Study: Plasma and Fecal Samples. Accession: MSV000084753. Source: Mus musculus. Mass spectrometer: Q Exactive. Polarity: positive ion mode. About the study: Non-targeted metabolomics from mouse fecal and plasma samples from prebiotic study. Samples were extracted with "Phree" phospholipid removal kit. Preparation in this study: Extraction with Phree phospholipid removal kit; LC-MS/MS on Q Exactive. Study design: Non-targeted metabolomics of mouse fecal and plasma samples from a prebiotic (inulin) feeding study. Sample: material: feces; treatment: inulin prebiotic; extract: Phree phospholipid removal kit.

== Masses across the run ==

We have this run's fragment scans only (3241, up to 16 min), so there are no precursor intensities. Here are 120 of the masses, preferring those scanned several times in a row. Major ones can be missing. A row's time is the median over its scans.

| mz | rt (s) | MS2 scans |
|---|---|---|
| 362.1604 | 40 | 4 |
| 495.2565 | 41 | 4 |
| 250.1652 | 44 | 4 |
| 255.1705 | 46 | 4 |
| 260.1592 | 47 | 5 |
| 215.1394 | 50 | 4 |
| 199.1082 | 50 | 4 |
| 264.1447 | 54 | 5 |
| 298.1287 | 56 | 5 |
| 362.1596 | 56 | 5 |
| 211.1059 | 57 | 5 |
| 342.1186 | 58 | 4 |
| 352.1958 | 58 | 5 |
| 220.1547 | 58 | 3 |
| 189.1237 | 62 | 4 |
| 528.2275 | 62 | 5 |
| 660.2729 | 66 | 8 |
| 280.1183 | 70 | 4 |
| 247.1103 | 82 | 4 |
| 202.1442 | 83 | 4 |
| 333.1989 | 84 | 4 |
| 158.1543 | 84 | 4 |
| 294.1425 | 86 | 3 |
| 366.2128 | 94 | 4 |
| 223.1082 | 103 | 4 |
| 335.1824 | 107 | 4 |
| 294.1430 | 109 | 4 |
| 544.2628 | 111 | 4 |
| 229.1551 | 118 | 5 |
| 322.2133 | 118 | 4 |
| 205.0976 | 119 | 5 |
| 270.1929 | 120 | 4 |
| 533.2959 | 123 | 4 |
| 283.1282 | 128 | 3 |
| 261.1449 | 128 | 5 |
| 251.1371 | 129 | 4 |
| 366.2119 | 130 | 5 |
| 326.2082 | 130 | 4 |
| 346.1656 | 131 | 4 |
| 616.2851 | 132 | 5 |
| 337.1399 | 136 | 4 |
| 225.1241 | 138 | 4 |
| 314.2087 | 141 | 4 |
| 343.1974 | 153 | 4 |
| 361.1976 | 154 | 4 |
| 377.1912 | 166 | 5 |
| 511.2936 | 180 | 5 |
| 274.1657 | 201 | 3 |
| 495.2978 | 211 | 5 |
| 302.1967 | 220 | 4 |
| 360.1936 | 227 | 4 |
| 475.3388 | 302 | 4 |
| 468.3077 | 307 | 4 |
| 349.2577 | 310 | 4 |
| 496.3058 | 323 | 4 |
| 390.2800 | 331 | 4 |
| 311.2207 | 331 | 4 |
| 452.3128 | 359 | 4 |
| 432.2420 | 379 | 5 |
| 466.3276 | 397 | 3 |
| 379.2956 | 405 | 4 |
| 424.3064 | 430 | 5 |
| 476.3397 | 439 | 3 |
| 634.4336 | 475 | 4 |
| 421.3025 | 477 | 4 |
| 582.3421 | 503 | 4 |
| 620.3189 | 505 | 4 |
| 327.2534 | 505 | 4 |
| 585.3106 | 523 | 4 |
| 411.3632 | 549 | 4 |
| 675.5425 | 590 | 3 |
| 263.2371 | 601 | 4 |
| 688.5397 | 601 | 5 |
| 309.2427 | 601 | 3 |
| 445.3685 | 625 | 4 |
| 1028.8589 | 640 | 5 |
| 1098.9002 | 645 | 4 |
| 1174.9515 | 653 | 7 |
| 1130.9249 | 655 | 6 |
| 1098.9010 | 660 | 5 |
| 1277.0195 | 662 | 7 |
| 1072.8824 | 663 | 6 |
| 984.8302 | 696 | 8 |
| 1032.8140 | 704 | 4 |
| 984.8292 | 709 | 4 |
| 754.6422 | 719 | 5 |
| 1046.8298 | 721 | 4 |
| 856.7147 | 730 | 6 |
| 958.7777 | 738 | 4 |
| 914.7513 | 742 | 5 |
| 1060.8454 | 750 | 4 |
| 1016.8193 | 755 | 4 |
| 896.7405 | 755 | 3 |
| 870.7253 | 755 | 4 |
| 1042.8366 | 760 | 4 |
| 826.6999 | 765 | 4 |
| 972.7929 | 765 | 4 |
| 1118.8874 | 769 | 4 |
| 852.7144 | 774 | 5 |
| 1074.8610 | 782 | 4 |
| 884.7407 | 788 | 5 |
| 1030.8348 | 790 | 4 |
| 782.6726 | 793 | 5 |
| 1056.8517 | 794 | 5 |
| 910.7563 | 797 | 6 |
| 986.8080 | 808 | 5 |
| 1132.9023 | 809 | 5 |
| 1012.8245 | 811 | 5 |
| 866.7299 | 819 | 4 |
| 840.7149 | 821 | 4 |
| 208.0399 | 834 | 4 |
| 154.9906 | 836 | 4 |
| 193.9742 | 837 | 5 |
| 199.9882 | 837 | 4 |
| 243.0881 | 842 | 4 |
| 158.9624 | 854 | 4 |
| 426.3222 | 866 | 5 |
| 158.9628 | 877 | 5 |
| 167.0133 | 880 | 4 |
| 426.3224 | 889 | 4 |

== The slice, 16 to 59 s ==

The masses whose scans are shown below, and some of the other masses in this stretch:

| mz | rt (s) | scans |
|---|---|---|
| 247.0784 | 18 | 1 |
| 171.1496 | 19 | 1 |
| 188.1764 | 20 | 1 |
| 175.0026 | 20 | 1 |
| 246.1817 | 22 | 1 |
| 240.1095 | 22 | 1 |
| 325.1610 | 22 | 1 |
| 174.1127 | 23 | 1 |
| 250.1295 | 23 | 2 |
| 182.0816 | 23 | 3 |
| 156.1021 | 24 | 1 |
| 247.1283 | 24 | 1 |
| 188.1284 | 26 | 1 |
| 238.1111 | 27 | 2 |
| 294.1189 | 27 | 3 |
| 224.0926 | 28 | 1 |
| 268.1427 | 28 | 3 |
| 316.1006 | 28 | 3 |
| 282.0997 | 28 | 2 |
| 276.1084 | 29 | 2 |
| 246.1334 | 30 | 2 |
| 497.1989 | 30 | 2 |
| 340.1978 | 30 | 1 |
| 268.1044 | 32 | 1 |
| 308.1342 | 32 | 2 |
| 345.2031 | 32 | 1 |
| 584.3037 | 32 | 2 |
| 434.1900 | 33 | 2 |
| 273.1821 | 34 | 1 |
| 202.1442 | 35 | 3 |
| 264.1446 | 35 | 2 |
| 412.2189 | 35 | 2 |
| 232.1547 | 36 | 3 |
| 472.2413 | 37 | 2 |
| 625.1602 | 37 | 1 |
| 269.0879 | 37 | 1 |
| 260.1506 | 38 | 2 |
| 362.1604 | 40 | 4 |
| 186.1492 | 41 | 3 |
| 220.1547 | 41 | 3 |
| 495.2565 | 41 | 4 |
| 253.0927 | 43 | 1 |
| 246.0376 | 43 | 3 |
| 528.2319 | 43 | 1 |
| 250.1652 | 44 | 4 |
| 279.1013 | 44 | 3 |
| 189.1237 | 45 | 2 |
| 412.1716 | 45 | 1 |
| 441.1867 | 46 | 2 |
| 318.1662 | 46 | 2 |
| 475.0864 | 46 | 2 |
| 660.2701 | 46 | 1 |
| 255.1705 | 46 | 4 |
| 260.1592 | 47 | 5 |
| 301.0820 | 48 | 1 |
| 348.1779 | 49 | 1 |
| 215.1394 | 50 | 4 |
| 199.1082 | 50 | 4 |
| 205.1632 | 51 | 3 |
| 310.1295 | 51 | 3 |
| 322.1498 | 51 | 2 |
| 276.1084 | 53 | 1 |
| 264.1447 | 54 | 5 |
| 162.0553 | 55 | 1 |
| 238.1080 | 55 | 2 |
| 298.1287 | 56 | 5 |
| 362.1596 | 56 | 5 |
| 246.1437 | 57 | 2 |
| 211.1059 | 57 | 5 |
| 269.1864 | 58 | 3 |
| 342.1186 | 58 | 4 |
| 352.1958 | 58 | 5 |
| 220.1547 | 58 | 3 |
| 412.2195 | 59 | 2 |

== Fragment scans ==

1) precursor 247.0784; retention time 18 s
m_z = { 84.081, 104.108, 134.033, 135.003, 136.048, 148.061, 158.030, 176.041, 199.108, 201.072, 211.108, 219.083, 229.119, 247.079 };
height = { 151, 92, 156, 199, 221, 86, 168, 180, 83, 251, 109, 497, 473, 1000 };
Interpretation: Precursor loses CO to 219.083, CH2O2 to 201.072.

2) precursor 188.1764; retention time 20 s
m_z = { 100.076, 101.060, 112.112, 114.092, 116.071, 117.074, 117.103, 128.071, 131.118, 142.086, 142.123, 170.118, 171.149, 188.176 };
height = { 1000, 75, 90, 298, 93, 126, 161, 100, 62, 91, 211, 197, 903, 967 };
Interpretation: Tentative: N1-Acetylspermidine (C9H21N3O, [M+H]+), CC(=O)NCCCNCCCCN, or a close isomer. Class: Organic acids and derivatives / Carboximidic acids and derivatives.
Fragment ions:
  188.176 C9H22N3O+ (precursor)
  171.149 C9H19N2O+
  142.123 C8H16NO+
  131.118 C6H15N2O+
  117.103 C5H13N2O+
  114.092 C6H12NO+
  112.112 C7H14N+
  100.076 C5H10NO+

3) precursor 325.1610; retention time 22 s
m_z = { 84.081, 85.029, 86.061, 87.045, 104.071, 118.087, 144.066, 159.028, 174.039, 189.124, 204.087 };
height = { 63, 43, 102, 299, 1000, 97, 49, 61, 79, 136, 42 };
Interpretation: Best ion formula, uncertain: C12H25N2O8+. Another ion of the same compound would help confirm this. Estimated probability 0.77.
Fragment ions:
  204.087 C8H14NO5+
  189.124 C8H17N2O3+
  144.066 C6H10NO3+
  118.087 C5H12NO2+
  104.071 C4H10NO2+
  87.045 C4H7O2+
  86.061 C4H8NO+
  85.029 C4H5O2+
  84.081 C5H10N+

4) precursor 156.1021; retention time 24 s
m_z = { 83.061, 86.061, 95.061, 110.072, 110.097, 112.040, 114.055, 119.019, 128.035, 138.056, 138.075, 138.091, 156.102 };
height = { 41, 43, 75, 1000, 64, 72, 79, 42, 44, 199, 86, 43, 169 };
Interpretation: Composition C8H14NO2+; not identified further. Another ion of the same compound would help confirm this.

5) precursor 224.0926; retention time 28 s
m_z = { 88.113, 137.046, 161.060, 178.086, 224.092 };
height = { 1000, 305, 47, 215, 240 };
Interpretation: Likely formula C11H13NO4 ([M+H]+, ion C11H14NO4+).

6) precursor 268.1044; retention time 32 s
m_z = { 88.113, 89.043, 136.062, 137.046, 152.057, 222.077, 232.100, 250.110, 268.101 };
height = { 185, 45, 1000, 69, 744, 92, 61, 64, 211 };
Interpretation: [M+H]+ of C10H13N5O4; best candidate, uncertain: Adenosine, Nc1ncnc2c1ncn2C1OC(CO)C(O)C1O. Estimated probability 0.65. Class: Purine nucleosides.
Ranked candidates for C10H13N5O4 [M+H]+:
  Adenosine, Nc1ncnc2c1ncn2C1OC(CO)C(O)C1O (0.65)
  not listed (0.35)
Fragment ions:
  152.057 C5H6N5O+
  137.046 C5H5N4O+
  136.062 C5H6N5+

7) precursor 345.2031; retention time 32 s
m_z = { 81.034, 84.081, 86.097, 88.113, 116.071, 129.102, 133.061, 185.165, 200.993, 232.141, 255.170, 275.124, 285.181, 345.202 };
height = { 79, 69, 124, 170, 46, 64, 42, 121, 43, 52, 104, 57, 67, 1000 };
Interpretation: Best ion formula, uncertain: C16H29N2O6+. This spectrum alone may not be enough to confirm it. Estimated probability 0.70.
Fragment ions:
  345.202 C16H29N2O6+ (precursor)
  285.181 C14H25N2O4+
  275.124 C11H19N2O6+
  255.170 C13H23N2O3+
  185.165 C10H21N2O+
  133.061 C4H9N2O3+
  129.102 C6H13N2O+
  116.071 C5H10NO2+
  88.113 C5H14N+
  86.097 C5H12N+
  84.081 C5H10N+
  81.034 C5H5O+

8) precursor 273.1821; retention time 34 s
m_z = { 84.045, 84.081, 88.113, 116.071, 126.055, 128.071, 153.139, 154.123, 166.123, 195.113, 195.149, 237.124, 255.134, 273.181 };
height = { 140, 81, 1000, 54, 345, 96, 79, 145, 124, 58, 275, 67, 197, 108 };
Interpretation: Best ion formula, uncertain: C13H25N2O4+. Estimated probability 0.68.
Fragment ions:
  273.181 C13H25N2O4+ (precursor)
  195.149 C11H19N2O+
  195.113 C10H15N2O2+
  166.123 C10H16NO+
  154.123 C9H16NO+
  153.139 C9H17N2+
  128.071 C6H10NO2+
  126.055 C6H8NO2+
  116.071 C5H10NO2+
  88.113 C5H14N+
  84.081 C5H10N+
  84.045 C4H6NO+

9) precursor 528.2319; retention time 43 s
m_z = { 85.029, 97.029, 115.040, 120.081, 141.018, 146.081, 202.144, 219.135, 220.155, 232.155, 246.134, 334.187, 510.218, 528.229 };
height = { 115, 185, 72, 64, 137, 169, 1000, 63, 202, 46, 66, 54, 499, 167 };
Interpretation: Likely formula C21H37NO14 ([M+H]+, ion C21H38NO14+). Estimated probability 0.75.
Fragment ions:
  528.229 C21H38NO14+ (precursor)
  510.218 C21H36NO13+
  334.187 C15H28NO7+
  246.134 C11H20NO5+
  232.155 C11H22NO4+
  220.155 C10H22NO4+
  202.144 C10H20NO3+
  146.081 C6H12NO3+
  141.018 C6H5O4+
  120.081 C8H10N+
  115.040 C5H7O3+
  97.029 C5H5O2+
  85.029 C4H5O2+

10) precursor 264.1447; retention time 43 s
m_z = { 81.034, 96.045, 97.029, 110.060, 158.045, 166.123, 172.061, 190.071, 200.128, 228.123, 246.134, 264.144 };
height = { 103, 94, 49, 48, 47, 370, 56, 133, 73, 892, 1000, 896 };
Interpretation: Tentatively 3,4,5,6-tetrahydroxy-N-(3-methylbutyl)oxane-2-carboxamide, CC(C)CCNC(=O)C1OC(O)C(O)C(O)C1O or a related isomer (C11H21NO6, [M+H]+). Estimated probability 0.58. Class: Organooxygen compounds.
Fragment ions:
  264.144 C11H22NO6+ (precursor)
  246.134 C11H20NO5+
  228.123 C11H18NO4+
  200.128 C10H18NO3+
  190.071 C7H12NO5+
  166.123 C10H16NO+
  110.060 C6H8NO+
  97.029 C5H5O2+
  96.045 C5H6NO+
  81.034 C5H5O+

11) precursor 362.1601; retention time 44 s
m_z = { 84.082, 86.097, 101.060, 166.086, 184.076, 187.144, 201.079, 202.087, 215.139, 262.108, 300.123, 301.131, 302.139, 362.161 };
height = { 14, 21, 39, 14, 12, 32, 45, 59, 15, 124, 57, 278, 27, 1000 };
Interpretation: Low-mass fragments fit 101.060 C5H9O2+, 86.097 C5H12N+, 84.082 C5H10N+.

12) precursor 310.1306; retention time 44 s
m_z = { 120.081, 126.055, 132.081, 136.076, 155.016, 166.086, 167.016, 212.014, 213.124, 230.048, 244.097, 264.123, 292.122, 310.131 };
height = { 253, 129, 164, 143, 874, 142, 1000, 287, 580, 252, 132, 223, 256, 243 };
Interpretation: Low-mass fragments fit 136.076 C8H10NO+, 132.081 C9H10N+, 126.055 C6H8NO2+, 120.081 C8H10N+.

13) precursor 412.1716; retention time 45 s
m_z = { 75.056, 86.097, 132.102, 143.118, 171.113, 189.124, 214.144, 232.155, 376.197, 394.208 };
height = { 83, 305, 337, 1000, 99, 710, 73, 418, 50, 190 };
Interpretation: Candidate ion formulas, none certain: C18H26N3O8+ 0.60. If right, neutral C18H25N3O8, [M+H]+. Assuming C18H26N3O8+: fragment formulas: 232.155 C11H22NO4+, 214.144 C11H20NO3+, 189.124 C8H17N2O3+, 171.113 C8H15N2O2+, 143.118 C7H15N2O+, 132.102 C6H14NO2+, 86.097 C5H12N+, 75.056 C2H7N2O+.

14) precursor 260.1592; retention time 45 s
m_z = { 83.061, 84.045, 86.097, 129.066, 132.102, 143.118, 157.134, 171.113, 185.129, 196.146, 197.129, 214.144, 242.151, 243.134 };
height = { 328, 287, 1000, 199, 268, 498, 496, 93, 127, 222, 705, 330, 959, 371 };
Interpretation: Likely formula C11H21N3O4 ([M+H]+, ion C11H22N3O4+). Estimated probability 0.91. Class: Carboxylic acids and derivatives. This scan alone may not settle the call.
Ranked candidates for C11H21N3O4 [M+H]+:
  Gln-Ile, CCC(C)C(NC(=O)C(N)CCC(N)=O)C(=O)O (0.09)
  Gln-Leu, CC(C)CC(NC(=O)C(N)CCC(N)=O)C(=O)O (0.05)
  not listed (0.86)
Fragment ions:
  243.134 C11H19N2O4+
  242.151 C11H20N3O3+
  197.129 C10H17N2O2+
  185.129 C9H17N2O2+
  171.113 C8H15N2O2+
  157.134 C8H17N2O+
  143.118 C7H15N2O+
  132.102 C6H14NO2+
  129.066 C5H9N2O2+
  86.097 C5H12N+
  84.045 C4H6NO+
  83.061 C4H7N2+

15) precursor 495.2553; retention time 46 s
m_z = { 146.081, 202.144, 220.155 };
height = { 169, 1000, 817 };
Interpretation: Candidate ion formulas, none certain: C21H39N2O11+ 0.61. Assuming C21H39N2O11+: peaks explained: 220.155 C10H22NO4+, 202.144 C10H20NO3+, 146.081 C6H12NO3+.

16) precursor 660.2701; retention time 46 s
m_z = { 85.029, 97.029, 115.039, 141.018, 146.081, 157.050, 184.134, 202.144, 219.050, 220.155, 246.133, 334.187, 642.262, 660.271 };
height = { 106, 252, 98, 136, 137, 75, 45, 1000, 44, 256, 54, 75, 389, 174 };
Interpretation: Candidate ion formulas, none certain: C26H46NO18+ 0.73; C39H38N3O7+ 0.12. Assuming C26H46NO18+: assigned ions: 642.262 C26H44NO17+, 334.187 C15H28NO7+, 246.133 C11H20NO5+, 220.155 C10H22NO4+, 219.050 C8H11O7+, 202.144 C10H20NO3+, 184.134 C10H18NO2+, 157.050 C7H9O4+, 146.081 C6H12NO3+, 141.018 C6H5O4+, 115.039 C5H7O3+, 97.029 C5H5O2+, 85.029 C4H5O2+. Precursor loses H2O to 642.262.

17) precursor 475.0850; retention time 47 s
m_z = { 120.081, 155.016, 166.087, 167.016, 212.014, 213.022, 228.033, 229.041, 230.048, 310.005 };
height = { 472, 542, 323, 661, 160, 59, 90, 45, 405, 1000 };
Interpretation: Candidate ion formulas, none certain: C18H23N2O9S2+ 0.56. If right, neutral C18H22N2O9S2, [M+H]+. Assuming C18H23N2O9S2+: assigned ions: 310.005 C9H12NO7S2+, 230.048 C9H12NO4S+, 228.033 C9H10NO4S+, 213.022 C9H9O4S+, 167.016 C8H7O2S+, 166.087 C9H12NO2+, 155.016 C7H7O2S+, 120.081 C8H10N+.

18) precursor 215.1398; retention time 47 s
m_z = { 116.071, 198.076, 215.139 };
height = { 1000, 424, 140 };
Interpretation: Likely formula C10H18N2O3 ([M+H]+, ion C10H19N2O3+). Estimated probability 0.81.
Ranked candidates for C10H18N2O3 [M+H]+:
  Valylproline, CC(C)C(N)C(=O)N1CCCC1C(=O)O (0.11)
  not listed (0.89)
Fragment ions:
  215.139 C10H19N2O3+ (precursor)
  116.071 C5H10NO2+

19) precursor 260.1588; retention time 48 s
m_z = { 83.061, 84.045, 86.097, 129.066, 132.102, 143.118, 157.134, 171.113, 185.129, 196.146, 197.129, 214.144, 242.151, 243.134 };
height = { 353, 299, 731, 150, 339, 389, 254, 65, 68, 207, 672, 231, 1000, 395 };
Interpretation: Low-mass fragments fit 143.118 C7H15N2O+, 132.102 C6H14NO2+, 129.066 C5H9N2O2+, 86.097 C5H12N+.

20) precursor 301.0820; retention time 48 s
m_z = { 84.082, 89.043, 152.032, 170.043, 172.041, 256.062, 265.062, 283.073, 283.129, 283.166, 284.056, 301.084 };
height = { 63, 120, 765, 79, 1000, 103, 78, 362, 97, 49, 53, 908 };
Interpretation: [M+Na]+ of C10H18N2O5S; best candidate, uncertain: gamma-Glutamylmethionine, CSCCC(NC(=O)CCC(N)C(=O)O)C(=O)O. Estimated probability 0.61. Class: Carboxylic acids and derivatives.
Ranked candidates for C10H18N2O5S [M+Na]+:
  gamma-Glutamylmethionine, CSCCC(NC(=O)CCC(N)C(=O)O)C(=O)O (0.61)
  not listed (0.39)
Fragment ions:
  301.084 C10H18N2NaO5S+ (precursor)
  284.056 C10H15NNaO5S+
  283.073 C10H16N2NaO4S+
  256.062 C9H15NNaO4S+
  172.041 C5H11NNaO2S+
  170.043 C5H9NNaO4+
  152.032 C5H7NNaO3+
  89.043 C4H9S+
  84.082 C5H10N+

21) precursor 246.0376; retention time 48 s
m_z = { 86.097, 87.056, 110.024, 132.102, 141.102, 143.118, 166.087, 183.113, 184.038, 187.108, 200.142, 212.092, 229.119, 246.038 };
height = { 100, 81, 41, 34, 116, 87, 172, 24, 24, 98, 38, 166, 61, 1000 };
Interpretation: Composition C10H9NNaO5+; not identified further. Another ion of the same compound would help confirm this.

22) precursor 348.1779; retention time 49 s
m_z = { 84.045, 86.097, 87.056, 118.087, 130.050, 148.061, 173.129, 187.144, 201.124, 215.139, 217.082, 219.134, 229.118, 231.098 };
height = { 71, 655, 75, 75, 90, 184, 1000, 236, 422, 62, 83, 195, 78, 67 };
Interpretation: Likely formula C14H25N3O7 ([M+H]+, ion C14H26N3O7+). Estimated probability 0.98. Class: Polypeptides.
Ranked candidates for C14H25N3O7 [M+H]+:
  Leu-Ser-Glu, CC(C)CC(N)C(=O)NC(CO)C(=O)NC(CCC(=O)O)C(=O)O (0.17)
  not listed (0.83)
Fragment ions:
  231.098 C9H15N2O5+
  229.118 C10H17N2O4+
  219.134 C9H19N2O4+
  217.082 C8H13N2O5+
  215.139 C10H19N2O3+
  201.124 C9H17N2O3+
  187.144 C9H19N2O2+
  173.129 C8H17N2O2+
  148.061 C5H10NO4+
  130.050 C5H8NO3+
  118.087 C5H12NO2+
  87.056 C3H7N2O+
  86.097 C5H12N+
  84.045 C4H6NO+

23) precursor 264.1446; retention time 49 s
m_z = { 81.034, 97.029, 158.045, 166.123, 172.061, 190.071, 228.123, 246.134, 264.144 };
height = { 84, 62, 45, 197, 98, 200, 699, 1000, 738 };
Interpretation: Tentatively 3,4,5,6-tetrahydroxy-N-(3-methylbutyl)oxane-2-carboxamide, CC(C)CCNC(=O)C1OC(O)C(O)C(O)C1O or a related isomer (C11H21NO6, [M+H]+). Estimated probability 0.58. Class: Organooxygen compounds.
Fragment ions:
  264.144 C11H22NO6+ (precursor)
  246.134 C11H20NO5+
  228.123 C11H18NO4+
  190.071 C7H12NO5+
  166.123 C10H16NO+
  97.029 C5H5O2+
  81.034 C5H5O+

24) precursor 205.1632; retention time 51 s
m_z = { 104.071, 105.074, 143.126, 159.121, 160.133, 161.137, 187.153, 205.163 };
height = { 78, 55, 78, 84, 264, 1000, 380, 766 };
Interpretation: Composition C10H22NO3+; not identified further. The selected precursor is its M+1 isotope peak.

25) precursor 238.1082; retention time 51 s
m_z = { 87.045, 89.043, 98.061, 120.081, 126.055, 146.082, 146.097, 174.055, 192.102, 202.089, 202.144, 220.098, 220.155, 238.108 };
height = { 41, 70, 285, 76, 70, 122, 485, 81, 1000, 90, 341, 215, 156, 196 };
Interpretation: Likely formula C12H15NO4 ([M+H]+, ion C12H16NO4+). Estimated probability 0.74.
Fragment ions:
  238.108 C12H16NO4+ (precursor)
  220.098 C12H14NO3+
  192.102 C11H14NO2+
  174.055 C10H8NO2+
  146.097 C10H12N+
  146.082 C6H12NO3+
  126.055 C6H8NO2+
  120.081 C8H10N+
  98.061 C5H8NO+
  87.045 C4H7O2+

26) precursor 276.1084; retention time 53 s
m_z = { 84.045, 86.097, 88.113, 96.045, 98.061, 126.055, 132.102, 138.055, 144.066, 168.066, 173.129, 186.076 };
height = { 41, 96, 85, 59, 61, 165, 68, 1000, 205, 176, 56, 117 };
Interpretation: Likely N-Acetylmuramic Acid, CC(=O)NC1C(O)OC(CO)C(O)C1OC(C)C(=O)O (C11H19NO8, [M+H-H2O]+). Estimated probability 0.76. Class: Organooxygen compounds.
Ranked candidates:
  N-Acetylmuramic Acid, CC(=O)NC1C(O)OC(CO)C(O)C1OC(C)C(=O)O as [M+H-H2O]+ (0.76)
  CC(O)=NC1C2OCC(O2)C(O)C1OC(C)C(=O)O as [M+H]+ (0.13)
  not listed (0.11)
Fragment ions:
  186.076 C8H12NO4+
  168.066 C8H10NO3+
  144.066 C6H10NO3+
  138.055 C7H8NO2+
  132.102 C6H14NO2+
  126.055 C6H8NO2+
  98.061 C5H8NO+
  96.045 C5H6NO+
  88.113 C5H14N+
  86.097 C5H12N+
  84.045 C4H6NO+

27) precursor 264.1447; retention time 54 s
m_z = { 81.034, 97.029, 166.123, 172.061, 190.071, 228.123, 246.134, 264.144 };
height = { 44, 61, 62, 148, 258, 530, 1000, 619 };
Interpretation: Tentatively 3,4,5,6-tetrahydroxy-N-(3-methylbutyl)oxane-2-carboxamide, CC(C)CCNC(=O)C1OC(O)C(O)C(O)C1O or a related isomer (C11H21NO6, [M+H]+). Estimated probability 0.58. Class: Organooxygen compounds.
Fragment ions:
  264.144 C11H22NO6+ (precursor)
  246.134 C11H20NO5+
  228.123 C11H18NO4+
  190.071 C7H12NO5+
  166.123 C10H16NO+
  97.029 C5H5O2+
  81.034 C5H5O+

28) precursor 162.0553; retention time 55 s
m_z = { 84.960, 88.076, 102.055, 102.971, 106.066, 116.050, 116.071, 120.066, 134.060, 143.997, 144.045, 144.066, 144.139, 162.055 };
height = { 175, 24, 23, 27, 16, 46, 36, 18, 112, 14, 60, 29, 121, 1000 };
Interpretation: Likely formula C9H7NO2 ([M+H]+, ion C9H8NO2+).

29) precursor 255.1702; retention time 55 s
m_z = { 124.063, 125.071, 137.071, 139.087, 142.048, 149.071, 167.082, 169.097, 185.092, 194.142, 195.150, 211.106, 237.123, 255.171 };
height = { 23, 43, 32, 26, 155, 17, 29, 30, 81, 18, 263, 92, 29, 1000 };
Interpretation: Composition C13H23N2O3+; not identified further. This scan alone may not settle the call. Estimated probability 0.91.
Fragment ions:
  255.171 C13H23N2O3+ (precursor)
  195.150 C11H19N2O+
  185.092 C8H13N2O3+
  169.097 C8H13N2O2+
  167.082 C8H11N2O2+
  139.087 C7H11N2O+
  137.071 C7H9N2O+
  125.071 C6H9N2O+

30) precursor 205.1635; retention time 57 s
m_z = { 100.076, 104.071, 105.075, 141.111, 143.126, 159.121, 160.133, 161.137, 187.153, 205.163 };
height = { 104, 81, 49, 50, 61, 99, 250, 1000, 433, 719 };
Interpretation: Composition C10H22NO3+; not identified further. The selected precursor is its M+1 isotope peak.

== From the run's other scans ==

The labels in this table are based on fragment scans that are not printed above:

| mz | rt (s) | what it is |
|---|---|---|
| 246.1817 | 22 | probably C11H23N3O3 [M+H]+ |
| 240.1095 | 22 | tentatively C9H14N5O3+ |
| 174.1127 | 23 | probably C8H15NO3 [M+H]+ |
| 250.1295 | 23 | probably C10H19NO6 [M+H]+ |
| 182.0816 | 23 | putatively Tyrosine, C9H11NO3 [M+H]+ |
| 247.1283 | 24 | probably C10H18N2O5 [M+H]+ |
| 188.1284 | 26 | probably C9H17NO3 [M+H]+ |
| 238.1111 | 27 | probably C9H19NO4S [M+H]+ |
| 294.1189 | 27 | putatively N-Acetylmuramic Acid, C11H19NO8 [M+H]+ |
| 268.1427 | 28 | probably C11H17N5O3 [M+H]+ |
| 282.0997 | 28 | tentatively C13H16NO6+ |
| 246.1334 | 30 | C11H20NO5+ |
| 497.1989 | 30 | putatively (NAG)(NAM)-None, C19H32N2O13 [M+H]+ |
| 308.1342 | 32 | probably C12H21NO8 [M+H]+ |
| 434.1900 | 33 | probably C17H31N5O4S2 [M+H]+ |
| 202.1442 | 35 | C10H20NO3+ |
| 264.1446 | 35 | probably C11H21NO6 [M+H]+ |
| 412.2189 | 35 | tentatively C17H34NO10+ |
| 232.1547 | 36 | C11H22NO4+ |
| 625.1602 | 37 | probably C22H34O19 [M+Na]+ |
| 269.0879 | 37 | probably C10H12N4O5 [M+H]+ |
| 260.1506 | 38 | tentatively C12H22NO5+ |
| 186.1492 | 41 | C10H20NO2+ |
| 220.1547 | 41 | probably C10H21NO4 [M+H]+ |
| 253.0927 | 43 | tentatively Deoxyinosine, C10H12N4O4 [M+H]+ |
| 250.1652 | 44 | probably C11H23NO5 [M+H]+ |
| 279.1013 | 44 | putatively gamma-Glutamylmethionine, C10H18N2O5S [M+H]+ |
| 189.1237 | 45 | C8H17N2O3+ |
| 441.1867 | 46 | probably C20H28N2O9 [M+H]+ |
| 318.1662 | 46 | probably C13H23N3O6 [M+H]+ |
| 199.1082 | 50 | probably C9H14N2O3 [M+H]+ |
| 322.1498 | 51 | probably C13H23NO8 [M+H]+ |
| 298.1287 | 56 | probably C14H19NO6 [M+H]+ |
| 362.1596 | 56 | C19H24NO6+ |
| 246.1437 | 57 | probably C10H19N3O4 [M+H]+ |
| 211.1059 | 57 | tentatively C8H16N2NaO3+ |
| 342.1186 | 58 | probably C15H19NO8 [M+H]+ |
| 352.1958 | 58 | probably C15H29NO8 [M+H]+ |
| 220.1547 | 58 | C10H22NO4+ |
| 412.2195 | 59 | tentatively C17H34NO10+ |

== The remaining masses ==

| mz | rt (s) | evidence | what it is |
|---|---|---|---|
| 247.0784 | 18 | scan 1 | not assigned |
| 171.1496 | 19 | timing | probably [M+H-NH3]+ of the molecule that gives 188.1764 (tentatively N1-Acetylspermidine or an isomer) |
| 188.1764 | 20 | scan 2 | tentatively N1-Acetylspermidine or an isomer, C9H21N3O [M+H]+ |
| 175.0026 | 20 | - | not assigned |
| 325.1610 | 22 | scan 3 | tentatively C12H25N2O8+ |
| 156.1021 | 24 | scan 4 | probably C8H14NO2+ |
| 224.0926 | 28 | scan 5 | probably C11H13NO4 [M+H]+ |
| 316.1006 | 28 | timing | probably [M+Na]+ of the molecule that gives 294.1189 (putatively N-Acetylmuramic Acid) |
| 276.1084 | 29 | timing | probably [M+H-H2O]+ of the molecule that gives 294.1189 (putatively N-Acetylmuramic Acid) |
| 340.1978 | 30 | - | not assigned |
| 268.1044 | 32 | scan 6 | tentatively Adenosine, C10H13N5O4 [M+H]+ |
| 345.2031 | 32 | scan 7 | tentatively C16H29N2O6+ |
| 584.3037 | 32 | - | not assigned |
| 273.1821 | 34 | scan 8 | tentatively C13H25N2O4+ |
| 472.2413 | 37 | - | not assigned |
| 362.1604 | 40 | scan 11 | not assigned |
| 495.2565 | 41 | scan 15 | not assigned |
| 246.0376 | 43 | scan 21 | probably C10H9NNaO5+ |
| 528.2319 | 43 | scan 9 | probably C21H37NO14 [M+H]+ |
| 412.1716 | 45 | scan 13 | not assigned |
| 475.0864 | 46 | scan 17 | not assigned |
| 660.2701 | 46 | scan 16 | not assigned |
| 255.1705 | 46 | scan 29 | probably C13H23N2O3+ |
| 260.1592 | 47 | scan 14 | probably C11H21N3O4 [M+H]+ |
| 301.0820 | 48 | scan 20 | tentatively gamma-Glutamylmethionine, C10H18N2O5S [M+Na]+ |
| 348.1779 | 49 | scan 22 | probably C14H25N3O7 [M+H]+ |
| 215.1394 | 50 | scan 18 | probably C10H18N2O3 [M+H]+ |
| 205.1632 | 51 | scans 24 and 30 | perhaps an isotope peak of C10H22NO3+ |
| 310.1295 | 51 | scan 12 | not assigned |
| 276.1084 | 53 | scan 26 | likely N-Acetylmuramic Acid, C11H19NO8 [M+H-H2O]+ |
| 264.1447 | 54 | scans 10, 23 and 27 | tentatively 3,4,5,6-tetrahydroxy-N-(3-methylbutyl)oxane-2-carboxamide or an isomer, C11H21NO6 [M+H]+ |
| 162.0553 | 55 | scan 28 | probably C9H7NO2 [M+H]+ |
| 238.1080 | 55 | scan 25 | probably C12H15NO4 [M+H]+ |
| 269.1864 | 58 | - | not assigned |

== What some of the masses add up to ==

- At 20 s, 2 masses probably come from one molecule, tentatively N1-Acetylspermidine or an isomer (C9H21N3O): 188.1764 [M+H]+ and 171.1496 [M+H-NH3]+.
- At 27 s, 3 masses probably come from one molecule, putatively N-Acetylmuramic Acid (C11H19NO8): 294.1189 [M+H]+, 316.1006 [M+Na]+ and 276.1084 [M+H-H2O]+.